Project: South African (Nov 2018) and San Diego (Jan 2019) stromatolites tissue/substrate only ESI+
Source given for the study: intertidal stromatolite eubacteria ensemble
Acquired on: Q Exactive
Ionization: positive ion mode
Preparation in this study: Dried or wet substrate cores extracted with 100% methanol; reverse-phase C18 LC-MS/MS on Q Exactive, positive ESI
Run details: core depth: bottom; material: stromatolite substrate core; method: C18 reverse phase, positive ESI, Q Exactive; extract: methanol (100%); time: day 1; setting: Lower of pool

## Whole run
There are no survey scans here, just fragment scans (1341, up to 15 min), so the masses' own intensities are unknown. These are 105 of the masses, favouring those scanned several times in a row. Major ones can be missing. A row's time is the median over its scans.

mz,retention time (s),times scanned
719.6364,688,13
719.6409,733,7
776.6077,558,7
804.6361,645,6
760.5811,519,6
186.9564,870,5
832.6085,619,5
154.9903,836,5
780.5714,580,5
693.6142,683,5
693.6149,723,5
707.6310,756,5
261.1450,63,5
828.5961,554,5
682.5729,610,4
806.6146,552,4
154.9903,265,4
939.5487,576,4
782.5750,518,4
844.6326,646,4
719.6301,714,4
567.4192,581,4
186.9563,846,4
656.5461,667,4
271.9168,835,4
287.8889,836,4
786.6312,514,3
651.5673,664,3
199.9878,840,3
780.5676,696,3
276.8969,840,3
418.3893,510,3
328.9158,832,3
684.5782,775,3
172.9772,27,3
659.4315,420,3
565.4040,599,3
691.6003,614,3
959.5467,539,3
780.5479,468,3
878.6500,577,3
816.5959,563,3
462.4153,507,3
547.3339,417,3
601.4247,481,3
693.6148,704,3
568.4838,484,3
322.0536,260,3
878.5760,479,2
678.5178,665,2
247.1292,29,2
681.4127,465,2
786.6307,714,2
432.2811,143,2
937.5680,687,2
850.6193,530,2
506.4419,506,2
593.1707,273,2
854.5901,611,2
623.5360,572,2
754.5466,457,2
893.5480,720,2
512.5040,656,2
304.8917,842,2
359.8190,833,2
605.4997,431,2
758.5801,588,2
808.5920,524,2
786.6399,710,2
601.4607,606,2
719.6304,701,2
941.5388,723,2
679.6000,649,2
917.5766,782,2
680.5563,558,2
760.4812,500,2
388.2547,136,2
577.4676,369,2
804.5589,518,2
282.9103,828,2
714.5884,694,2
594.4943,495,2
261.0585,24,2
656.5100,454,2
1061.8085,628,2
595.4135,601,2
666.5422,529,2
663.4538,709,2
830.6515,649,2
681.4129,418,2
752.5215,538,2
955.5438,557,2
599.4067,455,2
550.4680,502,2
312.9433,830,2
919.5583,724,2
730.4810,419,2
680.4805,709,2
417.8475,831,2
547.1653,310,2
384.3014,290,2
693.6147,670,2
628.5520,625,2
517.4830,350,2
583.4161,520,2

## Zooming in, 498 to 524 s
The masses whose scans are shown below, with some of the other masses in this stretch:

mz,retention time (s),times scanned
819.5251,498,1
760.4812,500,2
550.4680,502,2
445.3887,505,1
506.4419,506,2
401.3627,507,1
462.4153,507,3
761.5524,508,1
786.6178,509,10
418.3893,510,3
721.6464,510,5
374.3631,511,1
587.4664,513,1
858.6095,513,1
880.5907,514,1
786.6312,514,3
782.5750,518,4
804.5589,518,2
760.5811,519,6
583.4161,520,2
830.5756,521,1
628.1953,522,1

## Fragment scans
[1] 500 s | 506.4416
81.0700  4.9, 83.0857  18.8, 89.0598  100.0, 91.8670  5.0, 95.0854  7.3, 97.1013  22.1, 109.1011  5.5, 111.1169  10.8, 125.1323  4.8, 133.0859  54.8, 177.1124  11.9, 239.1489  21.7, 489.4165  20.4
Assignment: C28H60NO6+; most likely C28H56O6 as [M+NH4]+. No structure assigned. Confidence 0.98. Class: Organooxygen compounds.
Annotated peaks:
  m/z 81.0700 C6H9+
  m/z 83.0857 C6H11+
  m/z 95.0854 C7H11+
  m/z 97.1013 C7H13+
  m/z 109.1011 C8H13+
  m/z 111.1169 C8H15+
  m/z 125.1323 C9H17+
  m/z 239.1489 C10H23O6+
  m/z 489.4165 C28H57O6+ loss of NH3
Chance of each structure for C28H56O6 [M+NH4]+:
  CCCCCCCCC=CCCCCCCCCOCCOCCOCCOCCOCCO 0.49
  something else 0.51

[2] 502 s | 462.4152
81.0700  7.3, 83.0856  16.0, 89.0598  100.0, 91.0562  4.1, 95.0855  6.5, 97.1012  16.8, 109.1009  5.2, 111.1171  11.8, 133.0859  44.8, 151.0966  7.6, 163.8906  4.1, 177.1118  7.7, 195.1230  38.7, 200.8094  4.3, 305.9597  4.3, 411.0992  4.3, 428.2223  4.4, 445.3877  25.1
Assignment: Tentatively 2-[2-[2-(2-octadec-9-enoxyethoxy)ethoxy]ethoxy]ethanol, CCCCCCCCC=CCCCCCCCCOCCOCCOCCOCCO or a related isomer (C26H52O5, [M+NH4]+). Confidence 0.63. Class: Organooxygen compounds.
Annotated peaks:
  m/z 81.0700 C6H9+
  m/z 83.0856 C6H11+
  m/z 95.0855 C7H11+
  m/z 97.1012 C7H13+
  m/z 109.1009 C8H13+
  m/z 111.1171 C8H15+
  m/z 151.0966 C6H15O4+
  m/z 195.1230 C8H19O5+
  m/z 445.3877 C26H53O5+ loss of NH3

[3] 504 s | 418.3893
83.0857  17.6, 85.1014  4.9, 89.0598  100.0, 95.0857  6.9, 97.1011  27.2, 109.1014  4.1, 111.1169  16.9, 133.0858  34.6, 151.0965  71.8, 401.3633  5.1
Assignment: C24H52NO4+; most likely C24H48O4 as [M+NH4]+. No structure assigned. Confidence 0.98. Class: Organooxygen compounds.
Annotated peaks:
  m/z 83.0857 C6H11+
  m/z 85.1014 C6H13+
  m/z 95.0857 C7H11+
  m/z 97.1011 C7H13+
  m/z 109.1014 C8H13+
  m/z 111.1169 C8H15+
  m/z 151.0965 C6H15O4+
  m/z 401.3633 C24H49O4+ loss of NH3
Chance of each structure for C24H48O4 [M+NH4]+:
  2-[2-[2-[(Z)-octadec-9-enoxy]ethoxy]ethoxy]ethanol, CCCCCCCCC=CCCCCCCCCOCCOCCOCCO 0.44
  something else 0.56

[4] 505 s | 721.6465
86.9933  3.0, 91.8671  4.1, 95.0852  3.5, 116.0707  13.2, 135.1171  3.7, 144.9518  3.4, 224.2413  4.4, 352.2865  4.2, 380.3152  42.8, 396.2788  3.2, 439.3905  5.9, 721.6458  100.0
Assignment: Ranked ion formulas (unconfirmed): C44H85N2O5+, score 0.50. Under C44H85N2O5+: peaks explained: 439.3905 C26H51N2O3+, 380.3152 C23H42NO3+, 352.2865 C21H38NO3+, 135.1171 C10H15+, 116.0707 C5H10NO2+, 95.0852 C7H11+. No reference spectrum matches.

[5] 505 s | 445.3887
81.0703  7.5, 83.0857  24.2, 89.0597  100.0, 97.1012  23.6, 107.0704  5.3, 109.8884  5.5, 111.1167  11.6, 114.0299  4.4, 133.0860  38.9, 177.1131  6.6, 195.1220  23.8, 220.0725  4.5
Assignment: Elutes with scan 2, and the two masses fit one molecule, C26H52O5, as [M+NH4]+ there and [M+H]+ here. That would make the ion C26H53O5+.
Annotated peaks:
  m/z 81.0703 C6H9+
  m/z 83.0857 C6H11+
  m/z 97.1012 C7H13+
  m/z 107.0704 C4H11O3+
  m/z 111.1167 C8H15+
  m/z 195.1220 C8H19O5+

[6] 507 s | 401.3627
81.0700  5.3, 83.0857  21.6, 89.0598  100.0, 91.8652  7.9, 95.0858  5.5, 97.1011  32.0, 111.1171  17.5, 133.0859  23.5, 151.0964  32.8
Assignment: Elutes with scan 3, and together they fit one molecule, C24H48O4, as [M+NH4]+ there and [M+H]+ here. The ion is then C24H49O4+.
Annotated peaks:
  m/z 81.0700 C6H9+
  m/z 83.0857 C6H11+
  m/z 95.0858 C7H11+
  m/z 97.1011 C7H13+
  m/z 111.1171 C8H15+
  m/z 151.0964 C6H15O4+
Chance of each structure for C24H48O4 [M+H]+:
  2-[2-[2-[(Z)-octadec-9-enoxy]ethoxy]ethoxy]ethanol, CCCCCCCCC=CCCCCCCCCOCCOCCOCCO 0.47
  something else 0.53

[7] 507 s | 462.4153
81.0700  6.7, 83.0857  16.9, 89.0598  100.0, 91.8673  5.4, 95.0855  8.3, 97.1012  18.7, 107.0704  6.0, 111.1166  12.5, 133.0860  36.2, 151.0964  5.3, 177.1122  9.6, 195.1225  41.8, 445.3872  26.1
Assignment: Tentatively 2-[2-[2-(2-octadec-9-enoxyethoxy)ethoxy]ethoxy]ethanol, CCCCCCCCC=CCCCCCCCCOCCOCCOCCOCCO or a related isomer (C26H52O5, [M+NH4]+). Confidence 0.63. Class: Organooxygen compounds.
Annotated peaks:
  m/z 81.0700 C6H9+
  m/z 83.0857 C6H11+
  m/z 95.0855 C7H11+
  m/z 97.1012 C7H13+
  m/z 107.0704 C4H11O3+
  m/z 111.1166 C8H15+
  m/z 151.0964 C6H15O4+
  m/z 195.1225 C8H19O5+
  m/z 445.3872 C26H53O5+ loss of NH3

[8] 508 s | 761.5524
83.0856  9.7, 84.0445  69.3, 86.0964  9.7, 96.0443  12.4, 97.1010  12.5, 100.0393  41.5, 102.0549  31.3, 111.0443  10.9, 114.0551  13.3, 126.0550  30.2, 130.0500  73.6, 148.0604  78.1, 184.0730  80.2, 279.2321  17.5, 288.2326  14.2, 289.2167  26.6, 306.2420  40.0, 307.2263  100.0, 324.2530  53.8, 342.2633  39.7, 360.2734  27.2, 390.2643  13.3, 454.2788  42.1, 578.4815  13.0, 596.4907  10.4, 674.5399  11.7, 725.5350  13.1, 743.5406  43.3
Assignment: Losses from the precursor: H2O to 743.5406. By mass alone: 130.0500 C5H8NO3+, 126.0550 C6H8NO2+, 114.0551 C5H8NO2+, 111.0443 C6H7O2+, 102.0549 C4H8NO2+, 100.0393 C4H6NO2+, 97.1010 C7H13+, 86.0964 C5H12N+, 84.0445 C4H6NO+, 83.0856 C6H11+. Often a marker: 84.0445 (glutamate or glutamine fragment); isomers are possible. No confident formula. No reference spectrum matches.

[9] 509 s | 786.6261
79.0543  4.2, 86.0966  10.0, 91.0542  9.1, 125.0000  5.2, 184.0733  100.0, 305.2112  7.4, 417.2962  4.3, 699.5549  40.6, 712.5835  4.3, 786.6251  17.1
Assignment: By mass alone: 91.0542 C7H7+, 86.0966 C5H12N+. No confident formula. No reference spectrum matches.

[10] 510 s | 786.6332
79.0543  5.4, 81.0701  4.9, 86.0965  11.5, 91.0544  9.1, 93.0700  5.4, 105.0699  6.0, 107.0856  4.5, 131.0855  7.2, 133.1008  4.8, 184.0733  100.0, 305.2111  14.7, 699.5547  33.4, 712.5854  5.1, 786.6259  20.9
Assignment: Formula only (level 4): ion C45H89NO7P+; adduct uncertain.
Annotated peaks:
  m/z 79.0543 C6H7+
  m/z 81.0701 C6H9+
  m/z 86.0965 C5H12N+
  m/z 91.0544 C7H7+
  m/z 93.0700 C7H9+
  m/z 105.0699 C8H9+
  m/z 107.0856 C8H11+
  m/z 131.0855 C10H11+
  m/z 133.1008 C10H13+
  m/z 184.0733 C5H15NO4P+
  m/z 305.2111 C19H29O3+

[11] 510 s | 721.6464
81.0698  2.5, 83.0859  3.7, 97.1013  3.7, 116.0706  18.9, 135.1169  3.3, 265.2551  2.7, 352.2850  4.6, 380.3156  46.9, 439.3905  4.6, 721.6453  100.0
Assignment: By mass alone: 135.1169 C10H15+, 116.0706 C5H10NO2+, 97.1013 C7H13+, 83.0859 C6H11+, 81.0698 C6H9+. Ranked ion formulas (unconfirmed): C44H85N2O5+, score 0.50. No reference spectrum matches.

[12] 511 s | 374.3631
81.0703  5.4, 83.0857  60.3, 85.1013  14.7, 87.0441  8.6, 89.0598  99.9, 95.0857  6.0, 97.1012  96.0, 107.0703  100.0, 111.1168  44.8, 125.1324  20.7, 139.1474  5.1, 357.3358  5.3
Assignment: Ion formula C22H48NO3+; adduct and structure open. Confidence 0.99.
Annotated peaks:
  m/z 81.0703 C6H9+
  m/z 83.0857 C6H11+
  m/z 85.1013 C6H13+
  m/z 87.0441 C4H7O2+
  m/z 95.0857 C7H11+
  m/z 97.1012 C7H13+
  m/z 107.0703 C4H11O3+
  m/z 111.1168 C8H15+
  m/z 125.1324 C9H17+
  m/z 139.1474 C10H19+
  m/z 357.3358 C22H45O3+ loss of NH3

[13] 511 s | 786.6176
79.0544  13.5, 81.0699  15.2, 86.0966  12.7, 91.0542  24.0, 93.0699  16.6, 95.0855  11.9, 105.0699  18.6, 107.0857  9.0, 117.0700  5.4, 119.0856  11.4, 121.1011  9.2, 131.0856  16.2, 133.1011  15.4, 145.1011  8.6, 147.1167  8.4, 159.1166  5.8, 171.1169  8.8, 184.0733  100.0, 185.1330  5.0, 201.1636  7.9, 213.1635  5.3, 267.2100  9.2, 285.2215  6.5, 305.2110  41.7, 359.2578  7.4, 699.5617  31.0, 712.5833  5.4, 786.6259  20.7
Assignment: By mass alone: 171.1169 C13H15+, 159.1166 C12H15+, 147.1167 C11H15+, 145.1011 C11H13+, 133.1011 C10H13+, 131.0856 C10H11+, 121.1011 C9H13+, 119.0856 C9H11+, 117.0700 C9H9+, 107.0857 C8H11+, 105.0699 C8H9+, 95.0855 C7H11+, 93.0699 C7H9+, 91.0542 C7H7+, 86.0966 C5H12N+, 81.0699 C6H9+, 79.0544 C6H7+. Often a marker: 91.0542 (benzyl or tropylium); isomers are possible. No confident formula. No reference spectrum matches.

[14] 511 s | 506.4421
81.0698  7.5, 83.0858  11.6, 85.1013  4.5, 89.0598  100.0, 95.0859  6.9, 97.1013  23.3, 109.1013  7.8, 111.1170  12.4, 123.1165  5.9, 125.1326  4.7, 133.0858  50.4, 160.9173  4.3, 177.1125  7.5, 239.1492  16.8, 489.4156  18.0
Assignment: C28H60NO6+; most likely C28H56O6 as [M+NH4]+. No structure assigned. Confidence 0.98. Class: Organooxygen compounds.
Annotated peaks:
  m/z 81.0698 C6H9+
  m/z 83.0858 C6H11+
  m/z 85.1013 C6H13+
  m/z 95.0859 C7H11+
  m/z 97.1013 C7H13+
  m/z 109.1013 C8H13+
  m/z 111.1170 C8H15+
  m/z 123.1165 C9H15+
  m/z 125.1326 C9H17+
  m/z 239.1492 C10H23O6+
  m/z 489.4156 C28H57O6+ loss of NH3
Chance of each structure for C28H56O6 [M+NH4]+:
  CCCCCCCCC=CCCCCCCCCOCCOCCOCCOCCOCCO 0.49
  something else 0.51

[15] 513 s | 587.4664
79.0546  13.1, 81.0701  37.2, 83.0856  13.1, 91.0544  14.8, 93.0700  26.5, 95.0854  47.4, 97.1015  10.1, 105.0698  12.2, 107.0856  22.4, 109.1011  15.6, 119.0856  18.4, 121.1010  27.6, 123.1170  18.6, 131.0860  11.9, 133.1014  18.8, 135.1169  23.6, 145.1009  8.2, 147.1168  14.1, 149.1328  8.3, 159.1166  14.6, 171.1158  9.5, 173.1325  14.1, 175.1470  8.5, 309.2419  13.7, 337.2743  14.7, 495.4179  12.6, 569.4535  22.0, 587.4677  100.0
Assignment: Tentative composition C37H63O5+. Confidence 0.88. Class: Glycerolipids.
Annotated peaks:
  m/z 79.0546 C6H7+
  m/z 81.0701 C6H9+
  m/z 83.0856 C6H11+
  m/z 91.0544 C7H7+
  m/z 93.0700 C7H9+
  m/z 95.0854 C7H11+
  m/z 97.1015 C7H13+
  m/z 105.0698 C8H9+
  m/z 107.0856 C8H11+
  m/z 109.1011 C8H13+
  m/z 119.0856 C9H11+
  m/z 121.1010 C9H13+
  m/z 123.1170 C9H15+
  m/z 131.0860 C10H11+
  m/z 133.1014 C10H13+
  m/z 135.1169 C10H15+
  m/z 145.1009 C11H13+
  m/z 147.1168 C11H15+
  m/z 149.1328 C11H17+
  m/z 159.1166 C12H15+
  m/z 173.1325 C13H17+
  m/z 309.2419 C19H33O3+
  m/z 337.2743 C21H37O3+
  m/z 495.4179 C34H55O2+ loss of C3H8O3
  m/z 587.4677 C37H63O5+ precursor

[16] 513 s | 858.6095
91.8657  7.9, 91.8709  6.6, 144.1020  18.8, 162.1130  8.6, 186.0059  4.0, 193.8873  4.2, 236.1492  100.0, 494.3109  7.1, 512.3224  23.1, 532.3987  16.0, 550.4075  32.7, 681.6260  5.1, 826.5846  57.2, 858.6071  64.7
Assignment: Losses from the precursor: CH4O to 826.5846. By mass alone: 162.1130 C7H16NO3+, 144.1020 C7H14NO2+. No confident formula. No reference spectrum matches.

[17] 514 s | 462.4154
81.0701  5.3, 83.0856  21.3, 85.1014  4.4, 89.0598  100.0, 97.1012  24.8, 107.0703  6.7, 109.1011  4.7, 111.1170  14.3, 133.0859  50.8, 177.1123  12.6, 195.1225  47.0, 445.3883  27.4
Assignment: Tentatively 2-[2-[2-(2-octadec-9-enoxyethoxy)ethoxy]ethoxy]ethanol, CCCCCCCCC=CCCCCCCCCOCCOCCOCCOCCO or a related isomer (C26H52O5, [M+NH4]+). Confidence 0.63. Class: Organooxygen compounds.
Annotated peaks:
  m/z 81.0701 C6H9+
  m/z 83.0856 C6H11+
  m/z 85.1014 C6H13+
  m/z 97.1012 C7H13+
  m/z 107.0703 C4H11O3+
  m/z 109.1011 C8H13+
  m/z 111.1170 C8H15+
  m/z 195.1225 C8H19O5+
  m/z 445.3883 C26H53O5+ loss of NH3

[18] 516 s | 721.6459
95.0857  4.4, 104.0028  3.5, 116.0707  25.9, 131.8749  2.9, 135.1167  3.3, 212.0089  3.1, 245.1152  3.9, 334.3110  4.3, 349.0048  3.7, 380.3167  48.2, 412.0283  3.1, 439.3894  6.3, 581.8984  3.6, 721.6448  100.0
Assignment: By mass alone: 135.1167 C10H15+, 116.0707 C5H10NO2+, 95.0857 C7H11+. No confident formula. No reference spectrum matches.

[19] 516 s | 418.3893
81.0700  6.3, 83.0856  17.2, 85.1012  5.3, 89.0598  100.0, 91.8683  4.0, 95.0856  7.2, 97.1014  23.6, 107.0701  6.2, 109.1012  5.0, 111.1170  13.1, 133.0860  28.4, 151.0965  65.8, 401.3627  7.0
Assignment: C24H52NO4+; most likely C24H48O4 as [M+NH4]+. No structure assigned. Confidence 0.98. Class: Organooxygen compounds.
Annotated peaks:
  m/z 81.0700 C6H9+
  m/z 83.0856 C6H11+
  m/z 85.1012 C6H13+
  m/z 95.0856 C7H11+
  m/z 97.1014 C7H13+
  m/z 107.0701 C4H11O3+
  m/z 109.1012 C8H13+
  m/z 111.1170 C8H15+
  m/z 151.0965 C6H15O4+
  m/z 401.3627 C24H49O4+ loss of NH3
Chance of each structure for C24H48O4 [M+NH4]+:
  2-[2-[2-[(Z)-octadec-9-enoxy]ethoxy]ethoxy]ethanol, CCCCCCCCC=CCCCCCCCCOCCOCCOCCO 0.44
  something else 0.56

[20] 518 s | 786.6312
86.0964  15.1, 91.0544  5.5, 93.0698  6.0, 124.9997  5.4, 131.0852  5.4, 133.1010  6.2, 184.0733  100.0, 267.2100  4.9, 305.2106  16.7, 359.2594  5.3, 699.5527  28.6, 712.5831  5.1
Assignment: By mass alone: 133.1010 C10H13+, 131.0852 C10H11+, 93.0698 C7H9+, 91.0544 C7H7+, 86.0964 C5H12N+. No confident formula. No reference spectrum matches.

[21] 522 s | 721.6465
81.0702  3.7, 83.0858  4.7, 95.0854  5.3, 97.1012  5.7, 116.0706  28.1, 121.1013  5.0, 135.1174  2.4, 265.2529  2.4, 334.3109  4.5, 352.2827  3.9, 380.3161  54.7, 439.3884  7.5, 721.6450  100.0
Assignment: By mass alone: 121.1013 C9H13+, 116.0706 C5H10NO2+, 97.1012 C7H13+, 95.0854 C7H11+, 83.0858 C6H11+, 81.0702 C6H9+. Ranked ion formulas (unconfirmed): C44H85N2O5+, score 0.48. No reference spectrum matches.

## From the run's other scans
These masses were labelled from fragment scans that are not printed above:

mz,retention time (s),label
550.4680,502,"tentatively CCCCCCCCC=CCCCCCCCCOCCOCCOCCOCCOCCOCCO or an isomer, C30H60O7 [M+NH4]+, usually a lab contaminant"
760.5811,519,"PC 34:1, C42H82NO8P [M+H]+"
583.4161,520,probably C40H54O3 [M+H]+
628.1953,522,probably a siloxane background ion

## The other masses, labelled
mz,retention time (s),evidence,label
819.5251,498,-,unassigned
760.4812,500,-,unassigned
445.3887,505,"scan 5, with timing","probably [M+H]+ of the molecule that gives 462.4153 (C26H52O5), usually a lab contaminant"
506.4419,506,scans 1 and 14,"probably C28H56O6 [M+NH4]+, in a PEG-type series, so probably a contaminant"
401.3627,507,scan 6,probably C24H48O4 [M+H]+
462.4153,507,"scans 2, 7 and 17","tentatively 2-[2-[2-(2-octadec-9-enoxyethoxy)ethoxy]ethoxy]ethanol or an isomer, C26H52O5 [M+NH4]+, usually a lab contaminant"
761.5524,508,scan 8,unassigned
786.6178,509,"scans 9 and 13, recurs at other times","unassigned (perhaps background, or a peak's tail)"
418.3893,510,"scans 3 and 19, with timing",probably [M+NH4]+ of the molecule that gives 401.3627 (C24H48O4)
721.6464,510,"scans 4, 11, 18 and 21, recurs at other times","unassigned (perhaps background, or a peak's tail)"
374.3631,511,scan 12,"C22H48NO3+, in a PEG-type series, so probably a contaminant"
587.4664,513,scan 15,tentatively C37H63O5+
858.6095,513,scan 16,unassigned
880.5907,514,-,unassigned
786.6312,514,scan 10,C45H89NO7P+
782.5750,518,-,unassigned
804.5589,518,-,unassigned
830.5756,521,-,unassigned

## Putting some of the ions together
- At 507 s, 2 masses probably come from one molecule, C24H48O4: 401.3627 [M+H]+ and 418.3893 [M+NH4]+.
- At 507 s, 2 masses probably come from one molecule, tentatively 2-[2-[2-(2-octadec-9-enoxyethoxy)ethoxy]ethoxy]ethanol or an isomer (C26H52O5), usually a lab contaminant: 462.4153 [M+NH4]+ and 445.3887 [M+H]+.